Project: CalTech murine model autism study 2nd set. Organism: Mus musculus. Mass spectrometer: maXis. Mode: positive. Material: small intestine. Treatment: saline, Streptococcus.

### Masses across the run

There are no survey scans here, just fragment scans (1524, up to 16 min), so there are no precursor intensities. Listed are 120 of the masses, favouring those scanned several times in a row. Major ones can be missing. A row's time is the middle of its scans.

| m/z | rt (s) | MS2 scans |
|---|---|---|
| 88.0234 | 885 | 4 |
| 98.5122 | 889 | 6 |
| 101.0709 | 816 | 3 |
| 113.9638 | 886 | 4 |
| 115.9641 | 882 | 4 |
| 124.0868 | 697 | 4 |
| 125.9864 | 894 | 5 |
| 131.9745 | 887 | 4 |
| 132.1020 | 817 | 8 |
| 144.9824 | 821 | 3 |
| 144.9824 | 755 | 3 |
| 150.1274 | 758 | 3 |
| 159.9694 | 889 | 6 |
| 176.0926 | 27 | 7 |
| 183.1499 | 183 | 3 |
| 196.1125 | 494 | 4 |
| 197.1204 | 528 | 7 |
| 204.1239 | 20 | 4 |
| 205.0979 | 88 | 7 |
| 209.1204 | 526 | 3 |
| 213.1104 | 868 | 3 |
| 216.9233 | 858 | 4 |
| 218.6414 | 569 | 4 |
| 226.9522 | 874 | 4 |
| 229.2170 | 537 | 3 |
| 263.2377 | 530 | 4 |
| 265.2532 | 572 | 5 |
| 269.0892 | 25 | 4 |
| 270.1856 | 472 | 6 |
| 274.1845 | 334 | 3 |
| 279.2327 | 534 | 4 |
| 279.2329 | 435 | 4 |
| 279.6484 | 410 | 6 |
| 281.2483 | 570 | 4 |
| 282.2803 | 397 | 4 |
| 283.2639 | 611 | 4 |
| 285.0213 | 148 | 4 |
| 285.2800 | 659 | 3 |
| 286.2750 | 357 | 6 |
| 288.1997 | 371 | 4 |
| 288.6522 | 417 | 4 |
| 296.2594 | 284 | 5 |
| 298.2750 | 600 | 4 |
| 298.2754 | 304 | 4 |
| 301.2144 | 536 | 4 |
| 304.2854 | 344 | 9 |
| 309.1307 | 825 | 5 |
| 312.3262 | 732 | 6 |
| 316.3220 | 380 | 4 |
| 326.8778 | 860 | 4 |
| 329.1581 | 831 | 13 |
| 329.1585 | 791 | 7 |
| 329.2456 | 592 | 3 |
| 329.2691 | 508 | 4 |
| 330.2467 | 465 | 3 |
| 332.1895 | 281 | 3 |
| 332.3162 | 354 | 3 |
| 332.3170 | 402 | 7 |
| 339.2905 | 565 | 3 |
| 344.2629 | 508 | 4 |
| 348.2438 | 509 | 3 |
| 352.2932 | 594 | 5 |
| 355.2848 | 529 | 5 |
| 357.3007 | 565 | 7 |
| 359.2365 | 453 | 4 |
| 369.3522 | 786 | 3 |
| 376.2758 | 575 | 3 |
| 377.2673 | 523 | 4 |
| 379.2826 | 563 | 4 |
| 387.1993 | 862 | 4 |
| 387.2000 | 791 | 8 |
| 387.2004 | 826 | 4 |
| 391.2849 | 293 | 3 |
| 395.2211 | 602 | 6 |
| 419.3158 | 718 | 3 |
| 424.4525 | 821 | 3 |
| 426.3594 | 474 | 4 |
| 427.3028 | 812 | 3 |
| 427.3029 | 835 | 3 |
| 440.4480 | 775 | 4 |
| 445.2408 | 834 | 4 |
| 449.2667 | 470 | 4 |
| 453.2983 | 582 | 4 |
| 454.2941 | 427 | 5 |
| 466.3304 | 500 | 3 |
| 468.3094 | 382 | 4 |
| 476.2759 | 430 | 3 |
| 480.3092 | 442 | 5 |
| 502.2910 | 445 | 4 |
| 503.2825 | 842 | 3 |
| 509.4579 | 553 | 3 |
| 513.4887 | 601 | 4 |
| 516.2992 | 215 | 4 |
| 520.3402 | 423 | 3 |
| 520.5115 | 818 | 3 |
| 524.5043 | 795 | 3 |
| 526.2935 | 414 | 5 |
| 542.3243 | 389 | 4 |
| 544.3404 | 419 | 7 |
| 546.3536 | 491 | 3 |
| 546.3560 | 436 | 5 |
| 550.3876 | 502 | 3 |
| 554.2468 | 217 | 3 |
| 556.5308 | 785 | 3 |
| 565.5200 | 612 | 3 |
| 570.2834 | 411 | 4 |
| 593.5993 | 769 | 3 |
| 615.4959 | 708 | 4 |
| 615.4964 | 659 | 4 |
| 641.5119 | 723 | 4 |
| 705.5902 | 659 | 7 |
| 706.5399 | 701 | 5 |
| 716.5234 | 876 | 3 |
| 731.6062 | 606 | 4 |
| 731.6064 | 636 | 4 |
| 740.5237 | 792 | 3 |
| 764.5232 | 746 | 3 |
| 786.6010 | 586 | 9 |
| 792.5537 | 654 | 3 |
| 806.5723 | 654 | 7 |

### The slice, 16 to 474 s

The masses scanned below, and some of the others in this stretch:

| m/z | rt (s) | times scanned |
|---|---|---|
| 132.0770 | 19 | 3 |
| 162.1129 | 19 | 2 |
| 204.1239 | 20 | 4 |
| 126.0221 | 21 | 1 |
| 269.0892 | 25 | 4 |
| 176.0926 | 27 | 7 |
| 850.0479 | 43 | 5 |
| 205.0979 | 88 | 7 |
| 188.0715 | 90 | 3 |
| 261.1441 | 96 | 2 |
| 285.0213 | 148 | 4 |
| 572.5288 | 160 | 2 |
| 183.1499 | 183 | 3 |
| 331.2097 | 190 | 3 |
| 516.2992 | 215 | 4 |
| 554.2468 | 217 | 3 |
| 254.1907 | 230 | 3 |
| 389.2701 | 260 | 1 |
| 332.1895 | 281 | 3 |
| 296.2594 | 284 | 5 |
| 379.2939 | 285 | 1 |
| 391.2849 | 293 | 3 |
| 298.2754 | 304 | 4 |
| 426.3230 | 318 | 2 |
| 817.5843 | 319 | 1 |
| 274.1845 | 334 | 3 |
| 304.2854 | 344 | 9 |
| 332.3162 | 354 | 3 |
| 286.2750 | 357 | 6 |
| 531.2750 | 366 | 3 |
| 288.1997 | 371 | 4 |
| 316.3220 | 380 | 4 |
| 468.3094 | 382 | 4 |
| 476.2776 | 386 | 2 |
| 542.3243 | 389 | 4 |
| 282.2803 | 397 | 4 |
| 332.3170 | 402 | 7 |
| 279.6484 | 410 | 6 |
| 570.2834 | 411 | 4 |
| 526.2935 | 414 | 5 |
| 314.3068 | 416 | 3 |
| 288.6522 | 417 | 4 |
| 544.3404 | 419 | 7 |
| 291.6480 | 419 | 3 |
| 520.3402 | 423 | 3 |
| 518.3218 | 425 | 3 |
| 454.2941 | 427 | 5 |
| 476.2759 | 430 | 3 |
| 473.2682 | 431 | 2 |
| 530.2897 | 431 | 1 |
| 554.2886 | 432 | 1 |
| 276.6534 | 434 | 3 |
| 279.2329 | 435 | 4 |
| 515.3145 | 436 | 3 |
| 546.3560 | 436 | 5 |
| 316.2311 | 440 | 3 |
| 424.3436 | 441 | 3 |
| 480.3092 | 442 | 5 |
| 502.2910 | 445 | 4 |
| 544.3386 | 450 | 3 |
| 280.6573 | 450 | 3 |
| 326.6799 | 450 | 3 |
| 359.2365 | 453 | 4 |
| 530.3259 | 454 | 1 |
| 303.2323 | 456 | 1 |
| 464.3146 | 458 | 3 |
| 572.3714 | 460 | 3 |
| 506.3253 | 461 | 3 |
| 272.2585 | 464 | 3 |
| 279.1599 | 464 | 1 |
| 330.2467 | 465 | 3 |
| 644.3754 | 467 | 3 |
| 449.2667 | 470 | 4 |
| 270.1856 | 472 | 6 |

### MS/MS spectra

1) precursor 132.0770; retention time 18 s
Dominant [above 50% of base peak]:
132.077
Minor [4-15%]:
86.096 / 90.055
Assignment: Best structure, with high confidence: Creatine, CN(CC(=O)O)C(=N)N (C4H9N3O2, [M+H]+). Confidence 0.96.
Chance of each structure for C4H9N3O2 [M+H]+: 96% Creatine, CN(CC(=O)O)C(=N)N | 4% not listed
Annotated peaks: 132.077 C4H10N3O2+ precursor | 90.055 C3H8NO2+ (loss of CH2N2)

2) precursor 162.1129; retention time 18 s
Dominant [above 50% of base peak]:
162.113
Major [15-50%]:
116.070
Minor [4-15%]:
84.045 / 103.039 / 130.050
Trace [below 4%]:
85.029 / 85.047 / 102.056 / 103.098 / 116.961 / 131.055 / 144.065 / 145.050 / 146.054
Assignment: Composition C7H16NO3+; not identified further. Confidence 0.99.
Annotated peaks: 162.113 C7H16NO3+ precursor | 116.070 C5H10NO2+ (loss of C2H6O) | 103.039 C4H7O3+ (loss of C3H9N) | 85.029 C4H5O2+ | 84.045 C4H6NO+

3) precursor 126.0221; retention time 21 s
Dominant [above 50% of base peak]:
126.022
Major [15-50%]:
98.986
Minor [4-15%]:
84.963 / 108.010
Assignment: Best ion formula, uncertain: C2H8NO3S+. This spectrum alone may not be enough to confirm it.

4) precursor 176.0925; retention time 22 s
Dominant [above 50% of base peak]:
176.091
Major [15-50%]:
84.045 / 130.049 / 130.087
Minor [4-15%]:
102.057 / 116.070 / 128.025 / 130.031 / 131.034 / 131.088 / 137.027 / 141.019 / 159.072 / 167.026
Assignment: Ion C7H14NO4+, likely [M+H]+ of C7H13NO4; structure open. Confidence 0.93.
Chance of each structure for C7H13NO4 [M+H]+: 39% Poly(gamma-ethyl L-glutamate), CCOC(=O)CCC(N)C(=O)O | 61% not listed
Annotated peaks: 176.091 C7H14NO4+ precursor | 131.034 C5H7O4+ (loss of C2H7N) | 130.087 C6H12NO2+ (loss of CH2O2) | 130.049 C5H8NO3+ (loss of C2H6O) | 116.070 C5H10NO2+ (loss of C2H4O2) | 84.045 C4H6NO+ (loss of C3H8O3)

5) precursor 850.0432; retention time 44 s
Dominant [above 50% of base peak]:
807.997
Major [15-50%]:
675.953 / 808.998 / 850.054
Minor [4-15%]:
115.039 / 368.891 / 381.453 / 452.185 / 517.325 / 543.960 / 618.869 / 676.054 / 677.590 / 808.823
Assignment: Neutral losses: C3H6 to 807.997. Low-mass fragments fit 115.039 C5H7O3+.

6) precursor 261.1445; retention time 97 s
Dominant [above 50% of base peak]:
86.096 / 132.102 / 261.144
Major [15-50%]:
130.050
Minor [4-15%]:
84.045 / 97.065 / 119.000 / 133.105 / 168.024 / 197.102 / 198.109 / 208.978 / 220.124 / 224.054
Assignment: Ion C11H21N2O5+, likely [M+H]+ of C11H20N2O5; structure open. Confidence 0.92.
Chance of each structure for C11H20N2O5 [M+H]+: 30% gamma-Glutamylleucine, CC(C)CC(NC(=O)CCC(N)C(=O)O)C(=O)O | 19% gamma-Glu-Ile, CCC(C)C(NC(=O)CCC(N)C(=O)O)C(=O)O | 5% 2-[[(4S)-4-amino-4-carboxybutanoyl]amino]hexanoic acid, CCCCC(NC(=O)CCC(N)C(=O)O)C(=O)O | 46% not listed
Annotated peaks: 261.144 C11H21N2O5+ precursor | 132.102 C6H14NO2+ | 130.050 C5H8NO3+ | 97.065 C6H9O+ | 86.096 C5H12N+ | 84.045 C4H6NO+

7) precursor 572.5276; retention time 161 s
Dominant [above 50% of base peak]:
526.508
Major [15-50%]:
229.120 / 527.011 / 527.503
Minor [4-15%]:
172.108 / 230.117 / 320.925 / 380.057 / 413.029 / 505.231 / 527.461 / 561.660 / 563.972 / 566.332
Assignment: Low-mass fragments fit 172.108 C7H14N3O2+.

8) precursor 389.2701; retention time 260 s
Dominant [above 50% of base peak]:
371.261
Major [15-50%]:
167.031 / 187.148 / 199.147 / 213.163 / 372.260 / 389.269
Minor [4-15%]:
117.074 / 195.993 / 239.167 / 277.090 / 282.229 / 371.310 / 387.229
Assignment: Best ion formula, uncertain: C24H37O4+.

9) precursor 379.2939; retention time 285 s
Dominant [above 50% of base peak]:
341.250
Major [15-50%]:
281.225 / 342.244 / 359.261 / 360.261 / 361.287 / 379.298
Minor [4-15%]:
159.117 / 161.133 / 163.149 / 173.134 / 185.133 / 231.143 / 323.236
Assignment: Best ion formula, uncertain: C22H39N2O3+. A better scan would help confirm this. Some main peaks are unassigned, so the spectrum may be mixed.

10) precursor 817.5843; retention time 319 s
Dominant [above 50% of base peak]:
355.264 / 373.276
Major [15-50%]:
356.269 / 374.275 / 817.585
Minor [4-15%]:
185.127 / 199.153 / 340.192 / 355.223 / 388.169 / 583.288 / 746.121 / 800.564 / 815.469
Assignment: Composition C48H81O10+; not identified further. Confidence 0.94.
Annotated peaks: 817.585 C48H81O10+ precursor | 373.276 C24H37O3+ | 355.264 C24H35O2+

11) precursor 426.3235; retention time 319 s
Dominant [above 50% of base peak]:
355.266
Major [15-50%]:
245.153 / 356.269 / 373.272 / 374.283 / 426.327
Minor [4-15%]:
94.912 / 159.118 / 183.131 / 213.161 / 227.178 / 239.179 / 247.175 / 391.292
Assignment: Tentatively cholic acid, CC(CCC(=O)O)C1CCC2C3C(O)CC4CC(O)CCC4(C)C3CC(O)C12C or a related isomer (C24H40O5, [M+NH4]+). Confidence 0.61.
Chance of each structure for C24H40O5 [M+NH4]+: 11% cholic acid, CC(CCC(=O)O)C1CCC2C3C(O)CC4CC(O)CCC4(C)C3CC(O)C12C | 4% 1,3,12-Trihydroxycholan-24-oic acid, CC(CCC(=O)O)C1CCC2C3CCC4CC(O)CC(O)C4(C)C3CC(O)C12C | 3% 1beta,3alpha,7alpha-Trihydroxy-5beta-cholan-24-oic Acid, CC(CCC(=O)O)C1CCC2C3C(O)CC4CC(O)CC(O)C4(C)C3CCC12C | 82% not listed
Annotated peaks: 426.327 C24H44NO5+ precursor | 374.283 C24H38O3+• | 355.266 C24H35O2+

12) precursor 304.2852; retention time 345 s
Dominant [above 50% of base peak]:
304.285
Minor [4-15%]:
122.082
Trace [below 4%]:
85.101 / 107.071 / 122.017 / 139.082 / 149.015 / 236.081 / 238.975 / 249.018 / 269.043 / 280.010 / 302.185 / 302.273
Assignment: Composition C17H38NO3+; not identified further. Confidence 0.92.
Annotated peaks: 304.285 C17H38NO3+ precursor | 122.082 C4H12NO3+ | 107.071 C4H11O3+ | 85.101 C6H13+

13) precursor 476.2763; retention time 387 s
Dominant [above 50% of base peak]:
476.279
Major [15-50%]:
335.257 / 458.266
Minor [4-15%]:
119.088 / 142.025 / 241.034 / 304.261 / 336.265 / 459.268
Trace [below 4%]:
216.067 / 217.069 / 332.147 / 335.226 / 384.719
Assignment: Level 3: LPE 18:3 | C23H42NO7P | [M+H]+. Double-bond position and branching are not determined.
Annotated peaks: 476.279 C23H43NO7P+ precursor | 458.266 C23H41NO6P+ (loss of H2O) | 336.265 C21H36O3+• | 335.257 C21H35O3+ | 216.067 C12H10NO3+

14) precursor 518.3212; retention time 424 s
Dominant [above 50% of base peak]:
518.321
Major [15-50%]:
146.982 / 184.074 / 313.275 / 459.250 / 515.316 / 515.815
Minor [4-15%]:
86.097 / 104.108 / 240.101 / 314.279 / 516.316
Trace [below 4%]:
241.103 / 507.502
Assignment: Composition C24H50NNaO7P+; not identified further. Confidence 0.99.
Annotated peaks: 459.250 C21H41NaO7P+ (loss of C3H9N) | 313.275 C19H37O3+ | 146.982 C2H5NaO4P+ | 104.108 C5H14NO+ | 86.097 C5H12N+

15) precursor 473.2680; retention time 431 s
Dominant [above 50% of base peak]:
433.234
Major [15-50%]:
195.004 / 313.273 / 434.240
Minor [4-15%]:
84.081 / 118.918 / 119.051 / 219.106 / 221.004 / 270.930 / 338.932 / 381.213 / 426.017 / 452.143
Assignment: Low-mass fragments fit 84.081 C5H10N+.

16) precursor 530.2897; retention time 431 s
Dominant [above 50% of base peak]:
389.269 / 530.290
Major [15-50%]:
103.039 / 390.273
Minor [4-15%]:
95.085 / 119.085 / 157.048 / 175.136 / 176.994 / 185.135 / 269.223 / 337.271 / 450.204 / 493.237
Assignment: Best ion formula, uncertain: C26H45NO8P+. Confidence 0.77.
Annotated peaks: 530.290 C26H45NO8P+ precursor | 450.204 C23H33NO6P+ | 389.269 C24H37O4+ | 176.994 C5H6O5P+ | 119.085 C9H11+ | 103.039 C4H7O3+ | 95.085 C7H11+

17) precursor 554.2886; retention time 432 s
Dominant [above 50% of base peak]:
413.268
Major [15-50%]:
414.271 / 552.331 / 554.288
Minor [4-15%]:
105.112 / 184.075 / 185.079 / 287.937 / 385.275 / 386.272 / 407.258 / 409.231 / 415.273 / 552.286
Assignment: Neutral losses: C2H8NO4P to 413.268.

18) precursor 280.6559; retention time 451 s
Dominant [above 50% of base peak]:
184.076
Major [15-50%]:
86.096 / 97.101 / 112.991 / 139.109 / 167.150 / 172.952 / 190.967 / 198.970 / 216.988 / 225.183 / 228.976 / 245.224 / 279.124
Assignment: Reads as inorganic or metal-containing ion. A better scan would help confirm this. Confidence 0.78.

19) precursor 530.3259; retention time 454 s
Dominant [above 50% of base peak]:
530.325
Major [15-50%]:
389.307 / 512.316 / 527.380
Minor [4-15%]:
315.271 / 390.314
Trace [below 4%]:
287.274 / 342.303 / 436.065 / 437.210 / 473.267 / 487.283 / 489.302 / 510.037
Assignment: Probably LPE 22:4, C27H48NO7P, as [M+H]+. Confidence 0.74.
Annotated peaks: 530.325 C27H49NO7P+ precursor | 512.316 C27H47NO6P+ (loss of H2O) | 487.283 C25H44O7P+ (loss of C2H5N) | 473.267 C24H42O7P+ (loss of C3H7N) | 390.314 C21H45NO3P+ | 389.307 C25H41O3+ | 287.274 C21H35+

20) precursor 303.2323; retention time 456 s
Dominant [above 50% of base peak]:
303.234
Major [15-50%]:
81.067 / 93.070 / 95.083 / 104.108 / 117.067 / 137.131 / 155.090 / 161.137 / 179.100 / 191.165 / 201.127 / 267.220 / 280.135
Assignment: Best ion formula, uncertain: C20H31O2+. Some main peaks are unassigned, so the spectrum may be mixed.

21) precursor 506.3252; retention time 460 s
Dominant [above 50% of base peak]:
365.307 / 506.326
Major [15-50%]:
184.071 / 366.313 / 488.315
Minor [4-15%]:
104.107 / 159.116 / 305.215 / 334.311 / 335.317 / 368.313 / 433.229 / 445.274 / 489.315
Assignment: Composition C25H49NO7P+; not identified further. Confidence 0.93.
Annotated peaks: 506.326 C25H49NO7P+ precursor | 488.315 C25H47NO6P+ (loss of H2O) | 445.274 C23H42O6P+ (loss of C2H7NO) | 365.307 C23H41O3+ | 334.311 C22H40NO+ | 104.107 C5H14NO+

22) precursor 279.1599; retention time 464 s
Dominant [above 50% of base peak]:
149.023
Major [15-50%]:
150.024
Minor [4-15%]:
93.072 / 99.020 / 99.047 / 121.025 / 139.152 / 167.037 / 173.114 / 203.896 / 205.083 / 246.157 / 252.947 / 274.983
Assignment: Ion C16H23O4+, likely [M+H]+ of C16H22O4; structure open. Confidence 0.91.
Chance of each structure for C16H22O4 [M+H]+: 9% Diisobutyl phthalate, CC(C)COC(=O)c1ccccc1C(=O)OCC(C)C | 7% 2-O-pentan-2-yl 1-O-propan-2-yl benzene-1,2-dicarboxylate, CCCC(C)OC(=O)c1ccccc1C(=O)OC(C)C | 5% Dibutyl phthalate, CCCCOC(=O)c1ccccc1C(=O)OCCCC | 79% not listed
Annotated peaks: 149.023 C8H5O3+

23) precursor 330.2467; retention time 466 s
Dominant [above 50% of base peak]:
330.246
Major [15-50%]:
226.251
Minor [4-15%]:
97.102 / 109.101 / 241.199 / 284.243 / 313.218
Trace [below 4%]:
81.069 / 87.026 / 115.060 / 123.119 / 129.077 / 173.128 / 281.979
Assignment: Best ion formula, uncertain: C18H36NO2S+. A better scan would help confirm this.

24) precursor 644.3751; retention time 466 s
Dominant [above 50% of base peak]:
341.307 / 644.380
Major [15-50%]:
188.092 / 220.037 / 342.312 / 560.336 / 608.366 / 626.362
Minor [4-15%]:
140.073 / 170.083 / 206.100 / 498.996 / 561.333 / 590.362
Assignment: Ion C29H59NO12P+, likely [M+H]+ of C29H58NO12P; structure open. Confidence 0.87.
Chance of each structure for C29H58NO12P [M+H]+: 17% CCCCCCCCCCCCCCCCCC(=O)OCC(O)COP(=O)(O)OCCNCC1(O)OCC(O)C(O)C1O | 17% CCCCCCCCCCCCCCCCCC(=O)OC(CO)COP(=O)(O)OCCNCC1(O)OCC(O)C(O)C1O | 66% not listed
Annotated peaks: 644.380 C29H59NO12P+ precursor | 560.336 C28H51NO8P+ | 341.307 C21H41O3+ | 220.037 C7H11NO5P+ | 188.092 C8H14NO4+

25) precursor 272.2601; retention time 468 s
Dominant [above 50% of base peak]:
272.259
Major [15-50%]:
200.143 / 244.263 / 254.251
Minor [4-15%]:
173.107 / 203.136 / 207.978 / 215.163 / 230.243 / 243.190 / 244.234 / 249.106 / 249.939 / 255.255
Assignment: Composition C16H34NO2+; not identified further. A better scan would help confirm this.

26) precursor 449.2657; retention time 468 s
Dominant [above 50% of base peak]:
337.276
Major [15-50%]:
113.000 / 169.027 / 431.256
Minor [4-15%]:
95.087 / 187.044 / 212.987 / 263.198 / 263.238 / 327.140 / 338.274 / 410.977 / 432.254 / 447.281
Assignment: Ion C22H42O7P+, likely [M+H]+ of C22H41O7P; structure open. Confidence 0.74.
Chance of each structure for C22H41O7P [M+H]+: 45% CCCCCC=CCC=CCCCCCCCC(=O)OCC(O)COP(=O)(O)OC | 55% not listed
Annotated peaks: 431.256 C22H40O6P+ (loss of H2O) | 337.276 C21H37O3+ | 263.238 C18H31O+ | 113.000 CH6O4P+ | 95.087 C7H11+

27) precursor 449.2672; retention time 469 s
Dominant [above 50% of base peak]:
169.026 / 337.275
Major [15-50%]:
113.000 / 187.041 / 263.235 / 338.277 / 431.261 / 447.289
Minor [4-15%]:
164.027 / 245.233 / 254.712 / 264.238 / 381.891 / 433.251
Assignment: Best ion formula, uncertain: C22H42O7P+. A better scan would help confirm this. Confidence 0.72.
Chance of each structure for C22H41O7P [M+H]+: 29% CCCCCC=CCC=CCCCCCCCC(=O)OCC(O)COP(=O)(O)OC | 71% not listed
Annotated peaks: 337.275 C21H37O3+ | 169.026 C4H10O5P+ | 113.000 CH6O4P+

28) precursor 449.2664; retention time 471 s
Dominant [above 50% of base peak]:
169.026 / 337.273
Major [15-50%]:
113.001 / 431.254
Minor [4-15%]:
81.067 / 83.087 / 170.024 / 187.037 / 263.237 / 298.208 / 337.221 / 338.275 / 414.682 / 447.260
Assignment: Tentatively CCCCCC=CCC=CCCCCCCCC(=O)OCC(O)COP(=O)(O)OC or a related isomer (C22H41O7P, [M+H]+). Confidence 0.52. Class: Glycerophospholipids.
Chance of each structure for C22H41O7P [M+H]+: 48% CCCCCC=CCC=CCCCCCCCC(=O)OCC(O)COP(=O)(O)OC | 5% CCCCCC=CCC=CCCCCCCCC(=O)OC(CO)COP(=O)(O)OC (in silico) | 47% not listed
Annotated peaks: 337.273 C21H37O3+ | 263.237 C18H31O+ | 187.037 C4H12O6P+ | 169.026 C4H10O5P+ | 113.001 CH6O4P+

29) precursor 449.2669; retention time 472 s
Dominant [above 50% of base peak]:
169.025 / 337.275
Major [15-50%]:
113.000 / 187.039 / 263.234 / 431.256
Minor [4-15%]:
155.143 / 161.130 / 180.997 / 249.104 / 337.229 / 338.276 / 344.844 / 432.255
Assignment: Tentatively CCCCCC=CCC=CCCCCCCCC(=O)OCC(O)COP(=O)(O)OC or a related isomer (C22H41O7P, [M+H]+). A better scan would help confirm this. Confidence 0.65.
Annotated peaks: 431.256 C22H40O6P+ (loss of H2O) | 337.275 C21H37O3+ | 187.039 C11H7O3+ | 155.143 C10H19O+ | 113.000 CH6O4P+

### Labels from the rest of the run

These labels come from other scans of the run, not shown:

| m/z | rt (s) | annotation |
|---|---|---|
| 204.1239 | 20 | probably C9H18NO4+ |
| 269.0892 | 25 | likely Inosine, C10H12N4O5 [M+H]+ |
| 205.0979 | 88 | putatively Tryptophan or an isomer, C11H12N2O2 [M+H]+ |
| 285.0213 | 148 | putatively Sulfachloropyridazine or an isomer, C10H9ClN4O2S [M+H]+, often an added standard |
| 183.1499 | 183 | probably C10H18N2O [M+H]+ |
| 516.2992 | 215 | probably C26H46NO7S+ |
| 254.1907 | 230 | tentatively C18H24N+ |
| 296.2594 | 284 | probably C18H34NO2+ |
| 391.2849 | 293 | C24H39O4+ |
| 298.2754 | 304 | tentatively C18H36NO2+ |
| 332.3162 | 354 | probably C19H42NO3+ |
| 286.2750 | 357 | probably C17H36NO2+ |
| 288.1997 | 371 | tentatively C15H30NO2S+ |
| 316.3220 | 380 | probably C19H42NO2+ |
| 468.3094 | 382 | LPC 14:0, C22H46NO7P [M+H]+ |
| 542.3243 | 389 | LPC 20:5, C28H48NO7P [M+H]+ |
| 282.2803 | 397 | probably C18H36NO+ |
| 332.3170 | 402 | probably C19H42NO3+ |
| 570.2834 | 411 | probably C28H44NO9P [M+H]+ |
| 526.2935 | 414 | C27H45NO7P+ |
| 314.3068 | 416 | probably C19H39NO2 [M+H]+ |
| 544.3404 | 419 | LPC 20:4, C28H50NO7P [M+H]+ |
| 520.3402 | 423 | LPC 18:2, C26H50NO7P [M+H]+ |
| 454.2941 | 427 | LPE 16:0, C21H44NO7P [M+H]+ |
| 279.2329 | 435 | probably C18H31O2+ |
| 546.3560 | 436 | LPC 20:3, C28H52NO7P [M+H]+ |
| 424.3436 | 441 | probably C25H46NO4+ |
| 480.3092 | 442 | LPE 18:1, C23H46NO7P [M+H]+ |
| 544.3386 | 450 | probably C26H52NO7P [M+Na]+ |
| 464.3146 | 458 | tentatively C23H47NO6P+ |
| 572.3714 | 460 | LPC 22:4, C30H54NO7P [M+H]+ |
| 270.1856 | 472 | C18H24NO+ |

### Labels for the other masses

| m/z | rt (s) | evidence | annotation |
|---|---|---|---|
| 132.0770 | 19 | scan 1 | Creatine, C4H9N3O2 [M+H]+ |
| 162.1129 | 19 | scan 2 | C7H16NO3+ |
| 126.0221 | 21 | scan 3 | tentatively C2H8NO3S+ |
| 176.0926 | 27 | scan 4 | probably C7H13NO4 [M+H]+ |
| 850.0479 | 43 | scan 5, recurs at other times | unknown (perhaps background, or a peak's tail) |
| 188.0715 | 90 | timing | probably [M+H-NH3]+ of the molecule that gives 205.0979 (putatively Tryptophan or an isomer) |
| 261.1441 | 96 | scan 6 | probably C11H20N2O5 [M+H]+ |
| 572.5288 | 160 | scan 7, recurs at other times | unknown (perhaps background, or a peak's tail) |
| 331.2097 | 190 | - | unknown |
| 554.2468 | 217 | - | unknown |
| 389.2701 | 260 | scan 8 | tentatively C24H37O4+ |
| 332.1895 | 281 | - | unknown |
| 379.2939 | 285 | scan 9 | tentatively C22H39N2O3+ (the spectrum may be mixed) |
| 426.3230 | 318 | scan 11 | tentatively cholic acid or an isomer, C24H40O5 [M+NH4]+ |
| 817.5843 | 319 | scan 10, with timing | probably [2M+H]+ of the molecule that gives 426.3230 (tentatively cholic acid or an isomer) |
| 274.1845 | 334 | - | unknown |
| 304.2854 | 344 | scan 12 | C17H38NO3+ |
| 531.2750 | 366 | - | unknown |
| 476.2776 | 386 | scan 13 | LPE 18:3, C23H42NO7P [M+H]+ |
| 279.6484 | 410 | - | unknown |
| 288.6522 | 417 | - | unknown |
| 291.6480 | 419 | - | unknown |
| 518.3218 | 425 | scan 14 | C24H50NNaO7P+ |
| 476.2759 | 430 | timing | probably [M+Na]+ of the molecule that gives 454.2941 (LPE 16:0) |
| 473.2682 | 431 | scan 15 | unknown |
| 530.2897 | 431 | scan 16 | tentatively C26H45NO8P+ |
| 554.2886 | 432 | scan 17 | unknown |
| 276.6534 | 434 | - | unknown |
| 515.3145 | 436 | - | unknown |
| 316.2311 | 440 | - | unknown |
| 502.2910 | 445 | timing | probably [M+Na]+ of the molecule that gives 480.3092 (LPE 18:1) |
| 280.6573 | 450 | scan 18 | probably an inorganic or metal-containing ion |
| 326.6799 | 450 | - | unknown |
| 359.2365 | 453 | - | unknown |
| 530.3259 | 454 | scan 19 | likely LPE 22:4, C27H48NO7P [M+H]+ |
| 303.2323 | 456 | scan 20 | tentatively C20H31O2+ (the spectrum may be mixed) |
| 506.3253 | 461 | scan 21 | C25H49NO7P+ |
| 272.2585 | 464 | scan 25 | probably C16H34NO2+ |
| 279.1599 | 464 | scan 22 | probably C16H22O4 [M+H]+ |
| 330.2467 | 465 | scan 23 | tentatively C18H36NO2S+ |
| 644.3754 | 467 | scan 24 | probably C29H58NO12P [M+H]+ |
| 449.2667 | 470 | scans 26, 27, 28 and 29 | tentatively CCCCCC=CCC=CCCCCCCCC(=O)OCC(O)COP(=O)(O)OC or an isomer, C22H41O7P [M+H]+ |

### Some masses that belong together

- At 88 s, 2 masses probably come from one molecule, putatively Tryptophan or an isomer (C11H12N2O2): 205.0979 [M+H]+ and 188.0715 [M+H-NH3]+.
- At 318 s, 2 masses probably come from one molecule, tentatively cholic acid or an isomer (C24H40O5): 426.3230 [M+NH4]+ and 817.5843 [2M+H]+.
- At 427 s, 2 masses probably come from one molecule, LPE 16:0 (C21H44NO7P): 454.2941 [M+H]+ and 476.2759 [M+Na]+.
- At 442 s, 2 masses probably come from one molecule, LPE 18:1 (C23H46NO7P): 480.3092 [M+H]+ and 502.2910 [M+Na]+.